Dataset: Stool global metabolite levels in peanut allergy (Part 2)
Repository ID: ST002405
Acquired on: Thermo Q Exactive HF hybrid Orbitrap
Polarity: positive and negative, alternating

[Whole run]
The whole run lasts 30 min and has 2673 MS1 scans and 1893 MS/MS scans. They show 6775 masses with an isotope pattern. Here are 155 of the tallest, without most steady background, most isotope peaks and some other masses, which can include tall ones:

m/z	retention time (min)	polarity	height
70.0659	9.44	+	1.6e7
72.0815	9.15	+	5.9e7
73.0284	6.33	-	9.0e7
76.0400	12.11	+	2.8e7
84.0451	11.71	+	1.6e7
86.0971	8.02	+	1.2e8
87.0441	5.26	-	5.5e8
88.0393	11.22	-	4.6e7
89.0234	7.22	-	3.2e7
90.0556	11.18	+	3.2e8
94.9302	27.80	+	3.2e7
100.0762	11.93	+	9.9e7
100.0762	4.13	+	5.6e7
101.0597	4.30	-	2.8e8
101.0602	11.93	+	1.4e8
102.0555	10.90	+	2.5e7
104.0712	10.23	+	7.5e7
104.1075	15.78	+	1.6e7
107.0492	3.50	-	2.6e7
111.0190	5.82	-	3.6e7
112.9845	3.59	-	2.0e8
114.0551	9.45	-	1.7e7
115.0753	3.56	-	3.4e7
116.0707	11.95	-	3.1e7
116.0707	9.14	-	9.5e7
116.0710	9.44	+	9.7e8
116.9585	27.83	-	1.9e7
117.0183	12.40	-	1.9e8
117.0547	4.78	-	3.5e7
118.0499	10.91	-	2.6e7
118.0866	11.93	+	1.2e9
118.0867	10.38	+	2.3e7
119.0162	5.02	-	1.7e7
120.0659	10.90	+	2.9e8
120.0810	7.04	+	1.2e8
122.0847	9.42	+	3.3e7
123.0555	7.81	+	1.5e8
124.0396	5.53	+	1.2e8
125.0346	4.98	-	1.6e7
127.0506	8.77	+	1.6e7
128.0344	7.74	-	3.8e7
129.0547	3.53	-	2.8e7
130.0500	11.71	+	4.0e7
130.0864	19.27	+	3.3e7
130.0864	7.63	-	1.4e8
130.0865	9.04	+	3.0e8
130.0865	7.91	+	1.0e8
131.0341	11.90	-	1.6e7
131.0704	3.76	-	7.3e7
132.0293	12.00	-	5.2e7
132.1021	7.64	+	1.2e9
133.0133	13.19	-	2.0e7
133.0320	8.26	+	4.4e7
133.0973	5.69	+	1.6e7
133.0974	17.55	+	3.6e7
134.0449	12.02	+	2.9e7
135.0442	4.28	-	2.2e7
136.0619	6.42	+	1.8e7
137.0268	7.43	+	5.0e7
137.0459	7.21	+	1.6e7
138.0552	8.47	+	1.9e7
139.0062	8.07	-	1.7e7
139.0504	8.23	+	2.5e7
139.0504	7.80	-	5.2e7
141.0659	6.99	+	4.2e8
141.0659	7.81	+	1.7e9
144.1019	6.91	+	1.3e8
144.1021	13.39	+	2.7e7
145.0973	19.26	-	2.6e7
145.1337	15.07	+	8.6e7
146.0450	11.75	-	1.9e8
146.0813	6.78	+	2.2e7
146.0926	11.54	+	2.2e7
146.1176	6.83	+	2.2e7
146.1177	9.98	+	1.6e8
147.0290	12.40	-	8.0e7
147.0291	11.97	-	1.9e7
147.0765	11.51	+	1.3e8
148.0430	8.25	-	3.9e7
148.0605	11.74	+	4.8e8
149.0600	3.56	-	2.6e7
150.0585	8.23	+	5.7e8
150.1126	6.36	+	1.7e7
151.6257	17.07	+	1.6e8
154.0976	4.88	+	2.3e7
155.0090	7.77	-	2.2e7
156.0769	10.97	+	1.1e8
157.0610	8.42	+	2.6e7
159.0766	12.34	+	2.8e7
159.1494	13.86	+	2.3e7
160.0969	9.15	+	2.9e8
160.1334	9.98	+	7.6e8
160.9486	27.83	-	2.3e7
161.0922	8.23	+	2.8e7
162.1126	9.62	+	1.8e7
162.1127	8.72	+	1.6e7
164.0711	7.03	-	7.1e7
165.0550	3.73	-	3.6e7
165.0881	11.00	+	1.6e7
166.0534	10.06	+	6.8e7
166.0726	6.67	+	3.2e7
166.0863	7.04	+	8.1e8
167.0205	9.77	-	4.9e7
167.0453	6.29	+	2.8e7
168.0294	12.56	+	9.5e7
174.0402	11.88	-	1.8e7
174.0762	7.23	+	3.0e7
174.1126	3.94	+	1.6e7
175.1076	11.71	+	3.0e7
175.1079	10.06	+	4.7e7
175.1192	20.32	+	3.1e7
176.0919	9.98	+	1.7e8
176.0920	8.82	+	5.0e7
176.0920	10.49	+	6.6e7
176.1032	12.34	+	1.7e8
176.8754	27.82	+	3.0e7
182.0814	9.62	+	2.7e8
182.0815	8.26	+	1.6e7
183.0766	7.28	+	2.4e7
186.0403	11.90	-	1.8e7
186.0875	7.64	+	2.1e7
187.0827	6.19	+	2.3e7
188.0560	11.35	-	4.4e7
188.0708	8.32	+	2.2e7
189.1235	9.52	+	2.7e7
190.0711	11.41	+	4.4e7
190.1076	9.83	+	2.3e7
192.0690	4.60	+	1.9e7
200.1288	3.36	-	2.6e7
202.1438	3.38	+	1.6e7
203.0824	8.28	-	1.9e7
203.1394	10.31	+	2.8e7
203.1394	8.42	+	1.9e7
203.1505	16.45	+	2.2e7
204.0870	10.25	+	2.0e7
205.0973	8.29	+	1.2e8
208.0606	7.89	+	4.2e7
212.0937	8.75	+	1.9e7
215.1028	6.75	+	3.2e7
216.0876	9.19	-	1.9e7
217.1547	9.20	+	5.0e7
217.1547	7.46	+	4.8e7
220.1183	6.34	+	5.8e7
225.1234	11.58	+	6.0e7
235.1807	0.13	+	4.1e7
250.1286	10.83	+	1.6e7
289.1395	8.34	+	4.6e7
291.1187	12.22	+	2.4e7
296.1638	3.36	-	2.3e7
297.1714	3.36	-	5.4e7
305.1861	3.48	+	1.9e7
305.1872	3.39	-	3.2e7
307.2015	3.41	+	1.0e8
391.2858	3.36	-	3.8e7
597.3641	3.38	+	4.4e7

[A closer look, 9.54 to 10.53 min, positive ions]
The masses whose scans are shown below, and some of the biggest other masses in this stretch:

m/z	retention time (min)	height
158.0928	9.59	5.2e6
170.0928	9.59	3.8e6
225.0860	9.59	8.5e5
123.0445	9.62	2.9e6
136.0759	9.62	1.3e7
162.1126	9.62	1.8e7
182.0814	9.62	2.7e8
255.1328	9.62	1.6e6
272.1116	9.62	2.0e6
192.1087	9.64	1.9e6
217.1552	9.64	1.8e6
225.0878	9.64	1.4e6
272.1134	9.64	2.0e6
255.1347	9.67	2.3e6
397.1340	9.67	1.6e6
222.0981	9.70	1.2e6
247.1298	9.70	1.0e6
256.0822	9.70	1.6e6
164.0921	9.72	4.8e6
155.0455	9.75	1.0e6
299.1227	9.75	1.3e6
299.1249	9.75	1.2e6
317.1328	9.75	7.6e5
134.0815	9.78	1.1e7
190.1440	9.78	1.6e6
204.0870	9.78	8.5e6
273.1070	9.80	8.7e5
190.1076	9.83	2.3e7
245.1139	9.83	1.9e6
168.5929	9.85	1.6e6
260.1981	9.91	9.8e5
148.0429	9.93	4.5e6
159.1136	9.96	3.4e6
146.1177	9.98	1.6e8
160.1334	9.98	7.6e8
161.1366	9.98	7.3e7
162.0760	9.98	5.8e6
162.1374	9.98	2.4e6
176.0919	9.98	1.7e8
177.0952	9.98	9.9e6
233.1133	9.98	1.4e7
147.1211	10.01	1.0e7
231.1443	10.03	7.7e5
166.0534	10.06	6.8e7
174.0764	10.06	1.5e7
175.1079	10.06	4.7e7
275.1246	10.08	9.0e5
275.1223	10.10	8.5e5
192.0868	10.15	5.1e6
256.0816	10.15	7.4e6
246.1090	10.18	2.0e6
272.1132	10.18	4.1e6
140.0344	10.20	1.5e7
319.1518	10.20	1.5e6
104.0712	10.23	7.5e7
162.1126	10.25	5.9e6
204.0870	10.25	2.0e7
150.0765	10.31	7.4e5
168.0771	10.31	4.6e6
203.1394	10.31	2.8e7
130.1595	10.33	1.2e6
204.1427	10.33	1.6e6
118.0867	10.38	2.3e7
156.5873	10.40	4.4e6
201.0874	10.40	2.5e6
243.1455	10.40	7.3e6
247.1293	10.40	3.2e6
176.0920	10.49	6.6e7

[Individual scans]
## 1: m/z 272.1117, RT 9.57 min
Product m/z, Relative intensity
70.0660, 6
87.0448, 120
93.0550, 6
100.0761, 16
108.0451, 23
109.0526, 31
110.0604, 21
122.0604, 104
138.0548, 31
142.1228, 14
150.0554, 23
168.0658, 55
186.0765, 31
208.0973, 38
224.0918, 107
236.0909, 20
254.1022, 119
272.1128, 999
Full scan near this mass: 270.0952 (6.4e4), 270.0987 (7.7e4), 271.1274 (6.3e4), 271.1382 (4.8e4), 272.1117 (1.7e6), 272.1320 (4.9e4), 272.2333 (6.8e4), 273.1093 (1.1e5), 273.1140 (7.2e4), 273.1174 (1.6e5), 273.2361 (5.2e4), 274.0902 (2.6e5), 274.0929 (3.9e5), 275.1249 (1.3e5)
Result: Ion formula probably C12H18NO6+. Estimated probability 0.71.
Peaks:
- 70.0660 = C4H8N+
- 87.0448 = C4H7O2+
- 93.0550 = C3H9O3+
- 100.0761 = C5H10NO+
- 108.0451 = C6H6NO+
- 109.0526 = C6H7NO+•
- 110.0604 = C6H8NO+
- 122.0604 = C7H8NO+
- 138.0548 = C7H8NO2+
- 142.1228 = C8H16NO+
- 150.0554 = C8H8NO2+
- 168.0658 = C8H10NO3+
- 186.0765 = C8H12NO4+
- 208.0973 = C11H14NO3+
- 224.0918 = C11H14NO4+
- 236.0909 = C12H14NO4+
- 254.1022 = C12H16NO5+
- 272.1128 = C12H18NO6+ precursor

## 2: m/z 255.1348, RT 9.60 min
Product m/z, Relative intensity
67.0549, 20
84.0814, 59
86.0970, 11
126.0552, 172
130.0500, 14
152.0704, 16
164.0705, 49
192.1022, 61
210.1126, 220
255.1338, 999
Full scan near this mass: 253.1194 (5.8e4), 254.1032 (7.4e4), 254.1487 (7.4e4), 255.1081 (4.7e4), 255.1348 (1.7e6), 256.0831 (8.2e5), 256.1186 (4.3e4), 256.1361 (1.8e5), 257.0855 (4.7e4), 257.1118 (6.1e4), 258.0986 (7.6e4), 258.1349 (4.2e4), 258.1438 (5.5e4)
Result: C12H19N2O4+; most likely C12H18N2O4 as [M+H]+. No structure assigned. Estimated probability 0.98. Likely class: Carboxylic acids and derivatives.
Peaks:
- 67.0549 = C5H7+
- 84.0814 = C5H10N+
- 86.0970 = C5H12N+
- 126.0552 = C6H8NO2+
- 130.0500 = C5H8NO3+
- 152.0704 = C8H10NO2+
- 164.0705 = C9H10NO2+
- 192.1022 = C11H14NO2+
- 210.1126 = C11H16NO3+
- 255.1338 = C12H19N2O4+ precursor

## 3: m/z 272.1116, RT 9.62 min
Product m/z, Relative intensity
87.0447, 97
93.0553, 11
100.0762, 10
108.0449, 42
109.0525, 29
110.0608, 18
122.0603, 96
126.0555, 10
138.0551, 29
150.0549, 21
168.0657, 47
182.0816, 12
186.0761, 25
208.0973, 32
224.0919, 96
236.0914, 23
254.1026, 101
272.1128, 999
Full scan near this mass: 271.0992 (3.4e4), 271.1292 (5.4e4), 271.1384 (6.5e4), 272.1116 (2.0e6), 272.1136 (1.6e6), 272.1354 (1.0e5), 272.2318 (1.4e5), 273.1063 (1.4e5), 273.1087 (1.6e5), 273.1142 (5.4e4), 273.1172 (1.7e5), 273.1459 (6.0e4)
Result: Ion formula probably C12H18NO6+. Estimated probability 0.71. The spectrum may be mixed.
Peaks:
- 87.0447 = C4H7O2+
- 93.0553 = C3H9O3+
- 100.0762 = C5H10NO+
- 108.0449 = C6H6NO+
- 109.0525 = C6H7NO+•
- 110.0608 = C6H8NO+
- 122.0603 = C7H8NO+
- 126.0555 = C6H8NO2+
- 138.0551 = C7H8NO2+
- 150.0549 = C8H8NO2+
- 168.0657 = C8H10NO3+
- 182.0816 = C9H12NO3+
- 186.0761 = C8H12NO4+
- 208.0973 = C11H14NO3+
- 224.0919 = C11H14NO4+
- 236.0914 = C12H14NO4+
- 254.1026 = C12H16NO5+
- 272.1128 = C12H18NO6+ precursor

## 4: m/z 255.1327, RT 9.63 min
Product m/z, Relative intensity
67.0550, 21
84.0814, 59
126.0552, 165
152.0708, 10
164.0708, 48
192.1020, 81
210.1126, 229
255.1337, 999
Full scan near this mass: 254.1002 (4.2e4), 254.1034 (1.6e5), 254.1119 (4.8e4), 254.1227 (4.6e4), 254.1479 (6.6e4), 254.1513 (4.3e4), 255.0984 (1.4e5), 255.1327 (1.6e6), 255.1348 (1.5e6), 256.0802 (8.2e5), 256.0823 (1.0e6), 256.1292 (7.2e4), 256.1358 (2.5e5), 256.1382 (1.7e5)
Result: C12H19N2O4+; most likely C12H18N2O4 as [M+H]+. No structure assigned. Estimated probability 0.98.
Peaks:
- 67.0550 = C5H7+
- 84.0814 = C5H10N+
- 126.0552 = C6H8NO2+
- 152.0708 = C8H10NO2+
- 164.0708 = C9H10NO2+
- 192.1020 = C11H14NO2+
- 210.1126 = C11H16NO3+
- 255.1337 = C12H19N2O4+ precursor

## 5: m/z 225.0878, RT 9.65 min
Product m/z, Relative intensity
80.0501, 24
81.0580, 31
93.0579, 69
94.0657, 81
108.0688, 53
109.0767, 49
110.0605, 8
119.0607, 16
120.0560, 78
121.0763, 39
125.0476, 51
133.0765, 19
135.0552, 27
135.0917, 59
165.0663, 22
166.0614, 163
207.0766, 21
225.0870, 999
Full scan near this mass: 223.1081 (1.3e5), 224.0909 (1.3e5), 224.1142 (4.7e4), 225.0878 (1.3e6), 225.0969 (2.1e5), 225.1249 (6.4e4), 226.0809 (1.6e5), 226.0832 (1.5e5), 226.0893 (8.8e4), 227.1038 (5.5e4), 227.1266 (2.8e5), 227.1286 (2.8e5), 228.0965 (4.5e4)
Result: Losses from the precursor: H2O to 207.0766, C2H4O2 to 165.0663. Low-mass fragments fit 135.0917 C8H11N2+, 121.0763 C7H9N2+, 119.0607 C7H7N2+, 109.0767 C6H9N2+, 94.0657 C6H8N+, 80.0501 C5H6N+.

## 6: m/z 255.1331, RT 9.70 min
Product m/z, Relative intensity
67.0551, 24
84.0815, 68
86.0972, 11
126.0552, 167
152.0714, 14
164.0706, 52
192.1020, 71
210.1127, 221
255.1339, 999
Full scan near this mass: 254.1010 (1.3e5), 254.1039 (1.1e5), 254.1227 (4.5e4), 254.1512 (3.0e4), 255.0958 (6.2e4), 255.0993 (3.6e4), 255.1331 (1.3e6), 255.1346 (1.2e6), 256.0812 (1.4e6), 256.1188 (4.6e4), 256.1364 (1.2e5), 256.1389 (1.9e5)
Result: C12H19N2O4+; most likely C12H18N2O4 as [M+H]+. No structure assigned. Estimated probability 0.98.
Peaks:
- 67.0551 = C5H7+
- 84.0815 = C5H10N+
- 86.0972 = C5H12N+
- 126.0552 = C6H8NO2+
- 152.0714 = C8H10NO2+
- 164.0706 = C9H10NO2+
- 192.1020 = C11H14NO2+
- 210.1127 = C11H16NO3+
- 255.1339 = C12H19N2O4+ precursor

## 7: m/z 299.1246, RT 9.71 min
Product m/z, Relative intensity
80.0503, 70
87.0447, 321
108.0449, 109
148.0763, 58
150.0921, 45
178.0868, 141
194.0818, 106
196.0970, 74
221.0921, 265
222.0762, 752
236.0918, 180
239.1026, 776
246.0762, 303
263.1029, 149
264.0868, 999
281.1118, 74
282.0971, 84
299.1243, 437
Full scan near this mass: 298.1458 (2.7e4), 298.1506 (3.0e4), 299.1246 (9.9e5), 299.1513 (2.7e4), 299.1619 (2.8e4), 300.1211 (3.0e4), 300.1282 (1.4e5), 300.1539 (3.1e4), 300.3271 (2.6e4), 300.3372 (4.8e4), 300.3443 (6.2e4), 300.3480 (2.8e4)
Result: Ion formula C13H19N2O6+; adduct and structure open. Estimated probability 0.94.
Peaks:
- 80.0503 = C5H6N+
- 87.0447 = C4H7O2+
- 108.0449 = C6H6NO+
- 148.0763 = C9H10NO+
- 150.0921 = C9H12NO+
- 178.0868 = C10H12NO2+
- 194.0818 = C10H12NO3+
- 196.0970 = C10H14NO3+
- 221.0921 = C11H13N2O3+
- 222.0762 = C11H12NO4+
- 236.0918 = C12H14NO4+
- 239.1026 = C11H15N2O4+
- 246.0762 = C13H12NO4+
- 263.1029 = C13H15N2O4+
- 264.0868 = C13H14NO5+
- 281.1118 = C13H17N2O5+
- 282.0971 = C13H16NO6+
- 299.1243 = C13H19N2O6+ precursor

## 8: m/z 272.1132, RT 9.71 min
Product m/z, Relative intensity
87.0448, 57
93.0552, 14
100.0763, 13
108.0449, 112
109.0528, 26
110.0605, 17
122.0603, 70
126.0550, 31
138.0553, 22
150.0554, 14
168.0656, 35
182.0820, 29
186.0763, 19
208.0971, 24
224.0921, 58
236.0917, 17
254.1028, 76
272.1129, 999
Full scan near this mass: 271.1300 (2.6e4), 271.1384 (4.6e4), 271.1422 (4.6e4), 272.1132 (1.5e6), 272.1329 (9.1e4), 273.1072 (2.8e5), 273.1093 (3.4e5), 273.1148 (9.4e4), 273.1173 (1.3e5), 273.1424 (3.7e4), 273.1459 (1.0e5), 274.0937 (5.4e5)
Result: Ion formula probably C12H18NO6+. Estimated probability 0.71.
Peaks:
- 87.0448 = C4H7O2+
- 93.0552 = C3H9O3+
- 100.0763 = C5H10NO+
- 108.0449 = C6H6NO+
- 109.0528 = C6H7NO+•
- 110.0605 = C6H8NO+
- 122.0603 = C7H8NO+
- 126.0550 = C6H8NO2+
- 138.0553 = C7H8NO2+
- 150.0554 = C8H8NO2+
- 168.0656 = C8H10NO3+
- 182.0820 = C9H12NO3+
- 186.0763 = C8H12NO4+
- 208.0971 = C11H14NO3+
- 224.0921 = C11H14NO4+
- 236.0917 = C12H14NO4+
- 254.1028 = C12H16NO5+
- 272.1129 = C12H18NO6+ precursor

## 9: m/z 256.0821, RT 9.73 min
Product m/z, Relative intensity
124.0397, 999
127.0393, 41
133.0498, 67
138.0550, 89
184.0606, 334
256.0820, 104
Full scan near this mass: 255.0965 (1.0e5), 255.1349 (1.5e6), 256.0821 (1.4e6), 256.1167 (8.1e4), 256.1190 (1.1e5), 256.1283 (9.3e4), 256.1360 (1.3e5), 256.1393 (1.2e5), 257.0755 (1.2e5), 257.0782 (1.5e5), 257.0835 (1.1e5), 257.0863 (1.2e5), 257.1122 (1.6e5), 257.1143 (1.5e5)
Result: [M]+ of C11H14NO6, probably ribosylnicotinic acid, O=C([O-])c1ccc[n+](C2OC(CO)C(O)C2O)c1. Estimated probability 0.79.
Peaks:
- 124.0397 = C6H6NO2+ (piece *[n+]1cccc(C(=O)[O-])c1)
- 127.0393 = C6H7O3+
- 133.0498 = C5H9O4+ (piece *C1OC(CO)C(O)C1O)
- 138.0550 = C7H8NO2+
- 184.0606 = C8H10NO4+
- 256.0820 = C11H14NO6+ precursor
Possible structures for C11H13NO6 [M]+ (probability):
- 79% ribosylnicotinic acid, O=C([O-])c1ccc[n+](C2OC(CO)C(O)C2O)c1
- 21% none of these

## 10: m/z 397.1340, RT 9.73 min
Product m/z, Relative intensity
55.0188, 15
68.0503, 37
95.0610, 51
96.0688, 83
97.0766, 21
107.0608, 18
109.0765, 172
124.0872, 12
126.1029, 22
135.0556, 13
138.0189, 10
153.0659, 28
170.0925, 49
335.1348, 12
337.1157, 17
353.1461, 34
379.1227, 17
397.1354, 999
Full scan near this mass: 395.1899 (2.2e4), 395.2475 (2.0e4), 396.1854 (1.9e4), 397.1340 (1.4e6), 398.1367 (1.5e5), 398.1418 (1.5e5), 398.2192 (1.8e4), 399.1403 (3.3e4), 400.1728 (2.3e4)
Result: Losses from the precursor: H2O to 379.1227, CO2 to 353.1461. Low-mass fragments fit 109.0765 C6H9N2+, 97.0766 C5H9N2+, 95.0610 C5H7N2+, 68.0503 C4H6N+, 55.0188 C3H3O+. Ranked ion formulas (unconfirmed): C16H21N4O8+, score 0.15.

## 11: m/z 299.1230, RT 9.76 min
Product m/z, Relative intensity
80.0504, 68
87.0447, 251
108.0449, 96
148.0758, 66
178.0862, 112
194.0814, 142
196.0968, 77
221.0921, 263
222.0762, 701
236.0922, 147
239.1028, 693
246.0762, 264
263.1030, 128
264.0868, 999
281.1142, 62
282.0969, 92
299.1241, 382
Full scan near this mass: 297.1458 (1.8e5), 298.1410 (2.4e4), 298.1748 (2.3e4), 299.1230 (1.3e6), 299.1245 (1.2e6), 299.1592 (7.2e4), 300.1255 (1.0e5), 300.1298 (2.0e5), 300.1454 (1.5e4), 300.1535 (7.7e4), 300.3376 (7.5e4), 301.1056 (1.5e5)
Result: Ion formula C13H19N2O6+; adduct and structure open. Estimated probability 0.98.
Peaks:
- 80.0504 = C5H6N+
- 87.0447 = C4H7O2+
- 108.0449 = C6H6NO+
- 148.0758 = C9H10NO+
- 178.0862 = C10H12NO2+
- 194.0814 = C10H12NO3+
- 196.0968 = C10H14NO3+
- 221.0921 = C11H13N2O3+
- 222.0762 = C11H12NO4+
- 236.0922 = C12H14NO4+
- 239.1028 = C11H15N2O4+
- 246.0762 = C13H12NO4+
- 263.1030 = C13H15N2O4+
- 264.0868 = C13H14NO5+
- 281.1142 = C13H17N2O5+
- 282.0969 = C13H16NO6+
- 299.1241 = C13H19N2O6+ precursor

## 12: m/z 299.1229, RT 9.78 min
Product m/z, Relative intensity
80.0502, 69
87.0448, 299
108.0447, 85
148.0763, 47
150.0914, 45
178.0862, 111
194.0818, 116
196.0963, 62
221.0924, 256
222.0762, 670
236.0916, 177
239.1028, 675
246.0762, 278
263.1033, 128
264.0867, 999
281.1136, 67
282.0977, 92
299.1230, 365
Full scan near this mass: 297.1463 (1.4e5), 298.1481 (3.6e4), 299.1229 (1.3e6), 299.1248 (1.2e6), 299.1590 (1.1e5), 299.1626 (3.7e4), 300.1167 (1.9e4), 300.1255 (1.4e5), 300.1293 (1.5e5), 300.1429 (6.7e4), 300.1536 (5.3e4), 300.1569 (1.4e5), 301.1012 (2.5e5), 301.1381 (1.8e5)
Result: Ion formula C13H19N2O6+; adduct and structure open. Estimated probability 0.94.
Peaks:
- 80.0502 = C5H6N+
- 87.0448 = C4H7O2+
- 108.0447 = C6H6NO+
- 148.0763 = C9H10NO+
- 150.0914 = C9H12NO+
- 178.0862 = C10H12NO2+
- 194.0818 = C10H12NO3+
- 196.0963 = C10H14NO3+
- 221.0924 = C11H13N2O3+
- 222.0762 = C11H12NO4+
- 236.0916 = C12H14NO4+
- 239.1028 = C11H15N2O4+
- 246.0762 = C13H12NO4+
- 263.1033 = C13H15N2O4+
- 264.0867 = C13H14NO5+
- 281.1136 = C13H17N2O5+
- 282.0977 = C13H16NO6+
- 299.1230 = C13H19N2O6+ precursor

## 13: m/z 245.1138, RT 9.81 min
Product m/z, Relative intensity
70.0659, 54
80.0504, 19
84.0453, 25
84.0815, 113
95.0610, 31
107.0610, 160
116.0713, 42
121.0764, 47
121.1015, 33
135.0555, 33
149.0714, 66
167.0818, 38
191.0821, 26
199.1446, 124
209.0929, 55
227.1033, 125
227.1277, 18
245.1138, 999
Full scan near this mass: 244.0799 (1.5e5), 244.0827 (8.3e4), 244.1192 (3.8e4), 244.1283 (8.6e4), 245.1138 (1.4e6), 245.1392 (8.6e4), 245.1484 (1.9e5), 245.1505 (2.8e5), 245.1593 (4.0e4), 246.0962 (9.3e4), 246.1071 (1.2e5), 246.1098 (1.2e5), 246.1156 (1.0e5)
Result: Ion formula probably C10H17N2O5+. Estimated probability 0.53.
Peaks:
- 70.0659 = C4H8N+
- 80.0504 = C5H6N+
- 84.0453 = C4H6NO+
- 84.0815 = C5H10N+
- 95.0610 = C5H7N2+
- 107.0610 = C6H7N2+
- 116.0713 = C5H10NO2+
- 121.0764 = C7H9N2+
- 121.1015 = C9H13+
- 135.0555 = C7H7N2O+
- 149.0714 = C8H9N2O+
- 167.0818 = C8H11N2O2+
- 191.0821 = C10H11N2O2+
- 209.0929 = C10H13N2O3+
- 227.1033 = C10H15N2O4+
- 245.1138 = C10H17N2O5+ precursor

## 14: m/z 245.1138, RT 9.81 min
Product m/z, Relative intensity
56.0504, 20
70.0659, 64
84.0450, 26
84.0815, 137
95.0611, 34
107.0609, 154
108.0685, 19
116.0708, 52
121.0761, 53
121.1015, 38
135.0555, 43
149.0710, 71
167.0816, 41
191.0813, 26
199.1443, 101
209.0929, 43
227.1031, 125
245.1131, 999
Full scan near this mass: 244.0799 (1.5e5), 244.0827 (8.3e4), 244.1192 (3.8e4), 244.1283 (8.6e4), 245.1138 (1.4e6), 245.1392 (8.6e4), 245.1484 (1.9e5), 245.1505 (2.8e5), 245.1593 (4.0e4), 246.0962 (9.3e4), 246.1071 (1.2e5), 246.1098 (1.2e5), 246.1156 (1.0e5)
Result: Ion formula probably C10H17N2O5+. Estimated probability 0.53.
Peaks:
- 56.0504 = C3H6N+
- 70.0659 = C4H8N+
- 84.0450 = C4H6NO+
- 84.0815 = C5H10N+
- 95.0611 = C5H7N2+
- 107.0609 = C6H7N2+
- 108.0685 = C6H8N2+•
- 116.0708 = C5H10NO2+
- 121.0761 = C7H9N2+
- 121.1015 = C9H13+
- 135.0555 = C7H7N2O+
- 149.0710 = C8H9N2O+
- 167.0816 = C8H11N2O2+
- 191.0813 = C10H11N2O2+
- 209.0929 = C10H13N2O3+
- 227.1031 = C10H15N2O4+
- 245.1131 = C10H17N2O5+ precursor

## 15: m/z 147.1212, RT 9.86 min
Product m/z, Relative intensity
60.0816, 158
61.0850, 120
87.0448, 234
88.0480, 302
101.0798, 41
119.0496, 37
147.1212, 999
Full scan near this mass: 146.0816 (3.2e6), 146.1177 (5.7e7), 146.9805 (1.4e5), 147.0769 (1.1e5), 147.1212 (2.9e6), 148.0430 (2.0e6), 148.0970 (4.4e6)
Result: Ion formula C7H16NO2+; adduct and structure open. The selected precursor is its M+1 isotope peak.

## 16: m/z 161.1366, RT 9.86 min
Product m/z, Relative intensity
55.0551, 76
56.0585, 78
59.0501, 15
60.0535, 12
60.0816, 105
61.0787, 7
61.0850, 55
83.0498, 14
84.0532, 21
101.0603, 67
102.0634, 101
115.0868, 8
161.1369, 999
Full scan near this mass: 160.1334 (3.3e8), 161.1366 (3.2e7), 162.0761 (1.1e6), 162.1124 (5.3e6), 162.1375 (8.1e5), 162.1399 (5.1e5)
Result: Ion formula C8H18NO2+; adduct and structure open. The selected precursor is its M+1 isotope peak. Estimated probability 0.98.

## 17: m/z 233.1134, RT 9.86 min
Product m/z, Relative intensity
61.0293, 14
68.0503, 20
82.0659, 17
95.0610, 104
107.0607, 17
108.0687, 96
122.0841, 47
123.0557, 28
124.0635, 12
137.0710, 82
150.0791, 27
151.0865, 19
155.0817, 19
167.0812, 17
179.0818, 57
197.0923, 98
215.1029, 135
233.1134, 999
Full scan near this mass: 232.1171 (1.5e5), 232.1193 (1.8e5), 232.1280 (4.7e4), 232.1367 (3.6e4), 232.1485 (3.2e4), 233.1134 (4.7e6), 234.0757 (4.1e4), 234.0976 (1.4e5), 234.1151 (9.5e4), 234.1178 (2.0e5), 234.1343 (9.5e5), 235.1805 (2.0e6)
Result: C9H17N2O5+; most likely C9H16N2O5 as [M+H]+. No structure assigned. Estimated probability 0.76.
Peaks:
- 61.0293 = C2H5O2+
- 68.0503 = C4H6N+
- 82.0659 = C5H8N+
- 95.0610 = C5H7N2+
- 107.0607 = C6H7N2+
- 108.0687 = C6H8N2+•
- 122.0841 = C7H10N2+•
- 123.0557 = C6H7N2O+
- 137.0710 = C7H9N2O+
- 150.0791 = C8H10N2O+•
- 151.0865 = C8H11N2O+
- 155.0817 = C7H11N2O2+
- 167.0812 = C8H11N2O2+
- 179.0818 = C9H11N2O2+
- 197.0923 = C9H13N2O3+
- 215.1029 = C9H15N2O4+
- 233.1134 = C9H17N2O5+ precursor
Possible structures for C9H16N2O5 [M+H]+ (probability):
- 38% CC(O)c1ncc(C(O)C(O)C(O)CO)[nH]1
- 62% none of these

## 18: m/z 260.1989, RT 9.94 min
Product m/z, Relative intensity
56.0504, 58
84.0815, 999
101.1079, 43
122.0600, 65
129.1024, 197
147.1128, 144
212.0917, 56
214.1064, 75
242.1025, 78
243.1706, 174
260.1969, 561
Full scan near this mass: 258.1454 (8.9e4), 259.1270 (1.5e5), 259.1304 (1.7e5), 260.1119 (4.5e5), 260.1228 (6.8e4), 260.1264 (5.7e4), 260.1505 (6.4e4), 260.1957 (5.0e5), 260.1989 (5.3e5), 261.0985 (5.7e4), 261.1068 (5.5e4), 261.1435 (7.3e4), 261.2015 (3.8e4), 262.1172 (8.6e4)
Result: [M+H]+, C12H25N3O3, CC(C)CC(NC(=O)C(N)CCCCN)C(=O)O, H-Lys-Leu-OH [level 2] Isomers are not excluded.
Peaks:
- 56.0504 = C3H6N+
- 84.0815 = C5H10N+
- 101.1079 = C5H13N2+
- 129.1024 = C6H13N2O+
- 147.1128 = C6H15N2O2+
- 243.1706 = C12H23N2O3+
- 260.1969 = C12H26N3O3+ precursor

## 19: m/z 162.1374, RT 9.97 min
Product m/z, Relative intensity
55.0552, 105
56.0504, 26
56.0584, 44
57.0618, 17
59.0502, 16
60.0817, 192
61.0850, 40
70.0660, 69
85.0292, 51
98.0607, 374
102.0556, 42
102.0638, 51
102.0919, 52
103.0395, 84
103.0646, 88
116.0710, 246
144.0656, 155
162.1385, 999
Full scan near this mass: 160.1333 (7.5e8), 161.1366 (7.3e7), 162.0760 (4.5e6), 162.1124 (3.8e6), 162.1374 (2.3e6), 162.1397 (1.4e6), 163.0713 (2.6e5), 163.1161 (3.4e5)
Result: Low-mass fragments fit 102.0919 C5H12NO+. The spectrum may be mixed.

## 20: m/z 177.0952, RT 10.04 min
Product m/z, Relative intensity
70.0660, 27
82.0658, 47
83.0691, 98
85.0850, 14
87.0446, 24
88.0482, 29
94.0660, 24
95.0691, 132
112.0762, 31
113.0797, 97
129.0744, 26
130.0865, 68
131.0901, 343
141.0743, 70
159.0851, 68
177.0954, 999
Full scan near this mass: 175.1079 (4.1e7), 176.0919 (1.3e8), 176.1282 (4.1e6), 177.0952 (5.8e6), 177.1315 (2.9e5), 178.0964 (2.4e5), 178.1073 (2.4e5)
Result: Ion formula C7H14NO4+; adduct and structure open. The selected precursor is its M+1 isotope peak.

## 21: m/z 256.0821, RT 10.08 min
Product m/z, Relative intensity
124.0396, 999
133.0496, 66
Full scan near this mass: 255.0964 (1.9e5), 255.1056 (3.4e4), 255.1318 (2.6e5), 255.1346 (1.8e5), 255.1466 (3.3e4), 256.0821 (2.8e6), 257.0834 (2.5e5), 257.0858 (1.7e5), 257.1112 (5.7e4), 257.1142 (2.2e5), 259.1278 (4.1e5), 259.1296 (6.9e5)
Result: [M]+ of C11H14NO6, probably ribosylnicotinic acid, O=C([O-])c1ccc[n+](C2OC(CO)C(O)C2O)c1. Estimated probability 0.83.
Peaks:
- 124.0396 = C6H6NO2+ (piece *[n+]1cccc(C(=O)[O-])c1)
- 133.0496 = C5H9O4+ (piece *C1OC(CO)C(O)C1O)
Possible structures for C11H13NO6 [M]+ (probability):
- 83% ribosylnicotinic acid, O=C([O-])c1ccc[n+](C2OC(CO)C(O)C2O)c1
- 17% none of these

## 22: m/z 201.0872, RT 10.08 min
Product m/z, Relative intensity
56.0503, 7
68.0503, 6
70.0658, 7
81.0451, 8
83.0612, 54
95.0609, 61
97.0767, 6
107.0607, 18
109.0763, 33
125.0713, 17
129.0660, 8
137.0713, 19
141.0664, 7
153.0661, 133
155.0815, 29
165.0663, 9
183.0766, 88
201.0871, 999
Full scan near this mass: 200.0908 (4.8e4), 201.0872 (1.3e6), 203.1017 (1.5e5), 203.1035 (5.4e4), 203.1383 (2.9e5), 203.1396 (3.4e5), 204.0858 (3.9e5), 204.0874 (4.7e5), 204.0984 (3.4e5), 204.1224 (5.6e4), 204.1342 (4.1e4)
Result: Ion formula C8H13N2O4+; adduct and structure open. Estimated probability 0.95.
Peaks:
- 56.0503 = C3H6N+
- 68.0503 = C4H6N+
- 70.0658 = C4H8N+
- 81.0451 = C4H5N2+
- 83.0612 = C4H7N2+
- 95.0609 = C5H7N2+
- 97.0767 = C5H9N2+
- 107.0607 = C6H7N2+
- 109.0763 = C6H9N2+
- 125.0713 = C6H9N2O+
- 129.0660 = C5H9N2O2+
- 137.0713 = C7H9N2O+
- 141.0664 = C6H9N2O2+
- 153.0661 = C7H9N2O2+
- 155.0815 = C7H11N2O2+
- 165.0663 = C8H9N2O2+
- 183.0766 = C8H11N2O3+
- 201.0871 = C8H13N2O4+ precursor
Possible structures for C8H12N2O4 [M+H]+ (probability):
- 11% mannoimidazole, OCC1C(O)C(O)C(O)c2nccn21
- 6% OCc1cnc2n1CC(O)C(O)C2O
- 5% Methyl n-acetyl allosamine, C=NC1=NC2C(O)C(O)C(CO)C2O1
- 4% OCC1C(O)C(O)C(O)c2cncn21
- 3% Cc1cnn(C(CO)(CO)C(=O)O)c1
- 71% none of these

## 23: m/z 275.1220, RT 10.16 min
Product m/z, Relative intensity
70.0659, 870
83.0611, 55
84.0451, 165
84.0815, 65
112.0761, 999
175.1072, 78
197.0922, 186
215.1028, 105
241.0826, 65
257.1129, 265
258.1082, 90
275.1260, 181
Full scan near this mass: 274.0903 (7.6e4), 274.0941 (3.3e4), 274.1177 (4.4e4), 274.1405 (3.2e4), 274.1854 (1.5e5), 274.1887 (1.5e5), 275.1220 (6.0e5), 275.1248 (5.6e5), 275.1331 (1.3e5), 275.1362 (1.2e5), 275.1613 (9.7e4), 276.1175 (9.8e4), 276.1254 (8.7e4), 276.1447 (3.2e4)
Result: C11H19N2O6+; most likely C11H18N2O6 as [M+H]+. No structure assigned. Estimated probability 0.98. Likely class: Carboxylic acids and derivatives.
Peaks:
- 70.0659 = C4H8N+
- 83.0611 = C4H7N2+
- 84.0451 = C4H6NO+
- 84.0815 = C5H10N+
- 112.0761 = C6H10NO+
- 175.1072 = C7H15N2O3+
- 197.0922 = C9H13N2O3+
- 215.1028 = C9H15N2O4+
- 241.0826 = C10H13N2O5+
- 257.1129 = C11H17N2O5+
- 275.1260 = C11H19N2O6+ precursor
Possible structures for C11H18N2O6 [M+H]+ (probability):
- 19% CC(=O)NCCCC(NC(=O)CCC(=O)O)C(=O)O (in silico)
- 5% CC(=O)NC(CCCNC(=O)CCC(=O)O)C(=O)O (in silico)
- 76% none of these

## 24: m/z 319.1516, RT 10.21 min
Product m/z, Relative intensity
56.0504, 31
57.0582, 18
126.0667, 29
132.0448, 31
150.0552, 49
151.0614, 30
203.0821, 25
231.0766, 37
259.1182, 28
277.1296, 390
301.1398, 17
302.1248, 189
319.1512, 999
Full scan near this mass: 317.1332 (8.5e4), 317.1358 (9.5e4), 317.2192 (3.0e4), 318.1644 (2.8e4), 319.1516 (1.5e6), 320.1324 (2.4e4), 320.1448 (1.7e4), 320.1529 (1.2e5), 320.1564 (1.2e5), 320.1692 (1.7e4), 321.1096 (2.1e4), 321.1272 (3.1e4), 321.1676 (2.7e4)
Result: Ion formula probably C14H19N6O3+. A better scan would help confirm this. Estimated probability 0.75.
Peaks:
- 56.0504 = C3H6N+
- 126.0667 = C5H8N3O+
- 132.0448 = C8H6NO+
- 150.0552 = C8H8NO2+
- 151.0614 = C6H7N4O+
- 203.0821 = C11H11N2O2+
- 231.0766 = C12H11N2O3+
- 259.1182 = C13H15N4O2+
- 277.1296 = C13H17N4O3+
- 301.1398 = C14H17N6O2+
- 302.1248 = C14H16N5O3+
- 319.1512 = C14H19N6O3+ precursor

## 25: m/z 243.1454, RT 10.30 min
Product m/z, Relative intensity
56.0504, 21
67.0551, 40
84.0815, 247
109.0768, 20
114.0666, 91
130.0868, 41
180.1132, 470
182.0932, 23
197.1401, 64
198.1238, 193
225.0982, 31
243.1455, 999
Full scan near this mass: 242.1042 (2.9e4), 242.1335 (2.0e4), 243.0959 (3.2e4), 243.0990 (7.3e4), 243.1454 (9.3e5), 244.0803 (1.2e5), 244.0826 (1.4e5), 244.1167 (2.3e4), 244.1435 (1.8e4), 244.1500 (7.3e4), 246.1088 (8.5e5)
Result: C10H19N4O3+; most likely C10H18N4O3 as [M+H]+. No structure assigned. Estimated probability 0.97. Likely class: Carboxylic acids and derivatives.
Peaks:
- 56.0504 = C3H6N+
- 67.0551 = C5H7+
- 84.0815 = C5H10N+
- 109.0768 = C6H9N2+
- 114.0666 = C4H8N3O+
- 130.0868 = C6H12NO2+
- 180.1132 = C9H14N3O+
- 182.0932 = C8H12N3O2+
- 197.1401 = C9H17N4O+
- 198.1238 = C9H16N3O2+
- 243.1455 = C10H19N4O3+ precursor
Possible structures for C10H18N4O3 [M+H]+ (probability):
- 11% CC1NC(=NCCCCC(N)C(=O)O)NC1=O (in silico)
- 3% CC1N=C(N)N(CCCCC(N)C(=O)O)C1=O (in silico)
- 86% none of these

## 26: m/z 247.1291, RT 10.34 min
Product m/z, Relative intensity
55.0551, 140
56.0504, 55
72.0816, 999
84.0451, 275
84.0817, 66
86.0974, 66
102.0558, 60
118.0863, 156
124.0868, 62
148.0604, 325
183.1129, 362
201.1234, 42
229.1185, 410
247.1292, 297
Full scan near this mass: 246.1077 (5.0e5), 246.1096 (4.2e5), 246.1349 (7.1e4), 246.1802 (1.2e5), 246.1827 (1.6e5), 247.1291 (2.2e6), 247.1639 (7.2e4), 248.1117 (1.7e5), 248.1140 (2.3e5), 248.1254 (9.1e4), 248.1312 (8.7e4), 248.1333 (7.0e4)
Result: [M+H]+ of C10H18N2O5; a weak lead is H-glu-val-oh, CC(C)C(NC(=O)C(N)CCC(=O)O)C(=O)O or something close to it. Estimated probability 0.63.
Peaks:
- 55.0551 = C4H7+
- 56.0504 = C3H6N+
- 72.0816 = C4H10N+
- 84.0451 = C4H6NO+
- 84.0817 = C5H10N+
- 86.0974 = C5H12N+
- 102.0558 = C4H8NO2+
- 118.0863 = C5H12NO2+
- 148.0604 = C5H10NO4+
- 183.1129 = C9H15N2O2+
- 201.1234 = C9H17N2O3+
- 229.1185 = C10H17N2O4+
- 247.1292 = C10H19N2O5+ precursor

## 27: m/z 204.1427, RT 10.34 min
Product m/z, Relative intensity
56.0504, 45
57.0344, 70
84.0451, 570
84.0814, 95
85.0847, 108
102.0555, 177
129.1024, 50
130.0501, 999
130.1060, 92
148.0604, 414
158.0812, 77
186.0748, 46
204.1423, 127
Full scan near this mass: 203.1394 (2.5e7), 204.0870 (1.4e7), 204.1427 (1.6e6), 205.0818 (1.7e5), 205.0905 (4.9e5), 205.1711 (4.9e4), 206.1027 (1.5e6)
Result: Low-mass fragments fit 84.0814 C5H10N+, 57.0344 C3H5O+. The spectrum may be mixed.

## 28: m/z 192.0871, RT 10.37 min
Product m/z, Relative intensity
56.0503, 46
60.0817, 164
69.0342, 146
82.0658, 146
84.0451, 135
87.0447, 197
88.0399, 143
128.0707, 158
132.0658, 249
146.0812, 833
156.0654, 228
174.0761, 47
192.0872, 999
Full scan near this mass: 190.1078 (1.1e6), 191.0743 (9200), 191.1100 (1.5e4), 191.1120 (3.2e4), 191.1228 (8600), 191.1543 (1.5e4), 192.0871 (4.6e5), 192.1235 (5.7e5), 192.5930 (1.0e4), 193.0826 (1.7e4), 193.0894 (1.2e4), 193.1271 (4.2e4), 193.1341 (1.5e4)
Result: [M+H]+ of C7H13NO5; best candidate, uncertain: 2-(2-hydroxyethylamino)pentanedioic acid, O=C(O)CCC(NCCO)C(=O)O. Estimated probability 0.63. Likely class: Carboxylic acids and derivatives. The spectrum may be mixed.
Peaks:
- 56.0503 = C3H6N+
- 60.0817 = C3H10N+
- 69.0342 = C4H5O+
- 82.0658 = C5H8N+
- 84.0451 = C4H6NO+
- 87.0447 = C4H7O2+
- 88.0399 = C3H6NO2+
- 128.0707 = C6H10NO2+
- 132.0658 = C5H10NO3+
- 146.0812 = C6H12NO3+
- 156.0654 = C7H10NO3+
- 174.0761 = C7H12NO4+
- 192.0872 = C7H14NO5+ precursor
Possible structures for C7H13NO5 [M+H]+ (probability):
- 63% 2-(2-hydroxyethylamino)pentanedioic acid, O=C(O)CCC(NCCO)C(=O)O
- 3% CC(C(O)O)N1CC(O)C1C(=O)O (in silico)
- 34% none of these

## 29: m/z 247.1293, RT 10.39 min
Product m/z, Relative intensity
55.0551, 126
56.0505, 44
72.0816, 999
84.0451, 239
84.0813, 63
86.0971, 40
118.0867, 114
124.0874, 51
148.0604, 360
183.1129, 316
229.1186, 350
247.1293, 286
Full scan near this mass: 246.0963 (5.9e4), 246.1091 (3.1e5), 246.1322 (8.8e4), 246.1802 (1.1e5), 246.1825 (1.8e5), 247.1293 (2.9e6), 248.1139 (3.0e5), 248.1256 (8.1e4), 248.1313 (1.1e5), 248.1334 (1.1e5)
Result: [M+H]+ of C10H18N2O5; a weak lead is H-glu-val-oh, CC(C)C(NC(=O)C(N)CCC(=O)O)C(=O)O or something close to it. Estimated probability 0.63. Likely class: Carboxylic acids and derivatives.
Peaks:
- 55.0551 = C4H7+
- 56.0505 = C3H6N+
- 72.0816 = C4H10N+
- 84.0451 = C4H6NO+
- 84.0813 = C5H10N+
- 86.0971 = C5H12N+
- 118.0867 = C5H12NO2+
- 148.0604 = C5H10NO4+
- 183.1129 = C9H15N2O2+
- 229.1186 = C10H17N2O4+
- 247.1293 = C10H19N2O5+ precursor

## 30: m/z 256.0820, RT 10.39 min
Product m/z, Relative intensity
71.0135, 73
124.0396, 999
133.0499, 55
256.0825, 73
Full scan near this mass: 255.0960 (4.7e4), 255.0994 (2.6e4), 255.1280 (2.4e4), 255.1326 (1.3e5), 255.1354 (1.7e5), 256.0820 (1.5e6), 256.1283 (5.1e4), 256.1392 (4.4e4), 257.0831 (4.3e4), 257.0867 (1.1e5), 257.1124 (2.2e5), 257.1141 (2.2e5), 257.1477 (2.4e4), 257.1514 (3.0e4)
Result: [M]+ of C11H14NO6, probably ribosylnicotinic acid, O=C([O-])c1ccc[n+](C2OC(CO)C(O)C2O)c1. Estimated probability 0.82. Likely class: Organooxygen compounds.
Peaks:
- 71.0135 = C3H3O2+
- 124.0396 = C6H6NO2+ (piece *[n+]1cccc(C(=O)[O-])c1)
- 133.0499 = C5H9O4+ (piece *C1OC(CO)C(O)C1O)
- 256.0825 = C11H14NO6+ precursor
Possible structures for C11H13NO6 [M]+ (probability):
- 82% ribosylnicotinic acid, O=C([O-])c1ccc[n+](C2OC(CO)C(O)C2O)c1
- 18% none of these

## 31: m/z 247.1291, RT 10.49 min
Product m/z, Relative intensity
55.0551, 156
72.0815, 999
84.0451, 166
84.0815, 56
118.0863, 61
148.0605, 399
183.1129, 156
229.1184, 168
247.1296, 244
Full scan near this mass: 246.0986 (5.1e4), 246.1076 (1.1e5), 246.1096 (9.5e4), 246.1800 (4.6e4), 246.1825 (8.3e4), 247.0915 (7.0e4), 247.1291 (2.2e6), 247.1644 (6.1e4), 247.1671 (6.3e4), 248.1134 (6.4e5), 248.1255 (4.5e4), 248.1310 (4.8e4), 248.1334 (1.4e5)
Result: Tentative: Val-Glu (C10H18N2O5, [M+H]+), CC(C)C(N)C(=O)NC(CCC(=O)O)C(=O)O, or a close isomer.
Peaks:
- 55.0551 = C4H7+
- 72.0815 = C4H10N+
- 84.0451 = C4H6NO+
- 148.0605 = C5H10NO4+
- 247.1296 = C10H19N2O5+ precursor

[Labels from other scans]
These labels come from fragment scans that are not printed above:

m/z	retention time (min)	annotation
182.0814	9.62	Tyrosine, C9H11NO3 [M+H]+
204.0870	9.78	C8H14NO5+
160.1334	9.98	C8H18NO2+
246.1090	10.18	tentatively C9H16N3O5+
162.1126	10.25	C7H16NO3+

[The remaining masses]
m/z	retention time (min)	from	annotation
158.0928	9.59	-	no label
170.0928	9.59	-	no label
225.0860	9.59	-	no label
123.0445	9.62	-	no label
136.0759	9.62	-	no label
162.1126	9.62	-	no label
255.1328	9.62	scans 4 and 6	probably C12H18N2O4 [M+H]+
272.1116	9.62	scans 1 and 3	tentatively C12H18NO6+
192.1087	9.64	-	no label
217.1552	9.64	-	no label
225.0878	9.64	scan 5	no label
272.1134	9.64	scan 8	tentatively C12H18NO6+
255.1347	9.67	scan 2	probably C12H18N2O4 [M+H]+
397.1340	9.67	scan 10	no label
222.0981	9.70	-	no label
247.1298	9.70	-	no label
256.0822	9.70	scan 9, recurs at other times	likely ribosylnicotinic acid, C11H14NO6 [M]+ (perhaps background, or a peak's tail)
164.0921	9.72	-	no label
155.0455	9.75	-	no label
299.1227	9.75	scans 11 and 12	C13H19N2O6+
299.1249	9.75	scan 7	C13H19N2O6+
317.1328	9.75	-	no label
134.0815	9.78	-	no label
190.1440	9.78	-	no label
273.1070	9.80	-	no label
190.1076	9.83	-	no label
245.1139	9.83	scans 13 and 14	tentatively C10H17N2O5+
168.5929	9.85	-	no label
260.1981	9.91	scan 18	putatively H-Lys-Leu-OH or an isomer, C12H25N3O3 [M+H]+
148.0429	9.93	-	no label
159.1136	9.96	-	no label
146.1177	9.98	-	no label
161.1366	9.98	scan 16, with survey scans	probably an isotope peak of 160.1334
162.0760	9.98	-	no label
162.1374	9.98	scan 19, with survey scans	probably an isotope peak of 160.1334
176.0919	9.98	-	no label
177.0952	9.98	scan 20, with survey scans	probably an isotope peak of 176.0919
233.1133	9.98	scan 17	probably C9H16N2O5 [M+H]+
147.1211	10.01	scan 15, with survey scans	probably an isotope peak of 146.1177
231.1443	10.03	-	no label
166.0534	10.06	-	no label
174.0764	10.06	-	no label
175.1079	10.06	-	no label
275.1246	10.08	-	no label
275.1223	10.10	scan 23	probably C11H18N2O6 [M+H]+
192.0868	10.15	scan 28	tentatively 2-(2-hydroxyethylamino)pentanedioic acid, C7H13NO5 [M+H]+ (the spectrum may be mixed)
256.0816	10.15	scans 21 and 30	likely ribosylnicotinic acid, C11H14NO6 [M]+
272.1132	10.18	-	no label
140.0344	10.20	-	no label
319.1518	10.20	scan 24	tentatively C14H19N6O3+
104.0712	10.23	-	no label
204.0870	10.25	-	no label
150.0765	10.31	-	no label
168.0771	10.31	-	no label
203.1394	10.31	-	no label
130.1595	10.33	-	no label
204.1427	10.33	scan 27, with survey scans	probably an isotope peak of 203.1394
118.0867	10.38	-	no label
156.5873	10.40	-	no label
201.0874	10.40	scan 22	C8H13N2O4+
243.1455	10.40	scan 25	probably C10H18N4O3 [M+H]+
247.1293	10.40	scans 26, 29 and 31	tentatively H-glu-val-oh or an isomer, C10H18N2O5 [M+H]+
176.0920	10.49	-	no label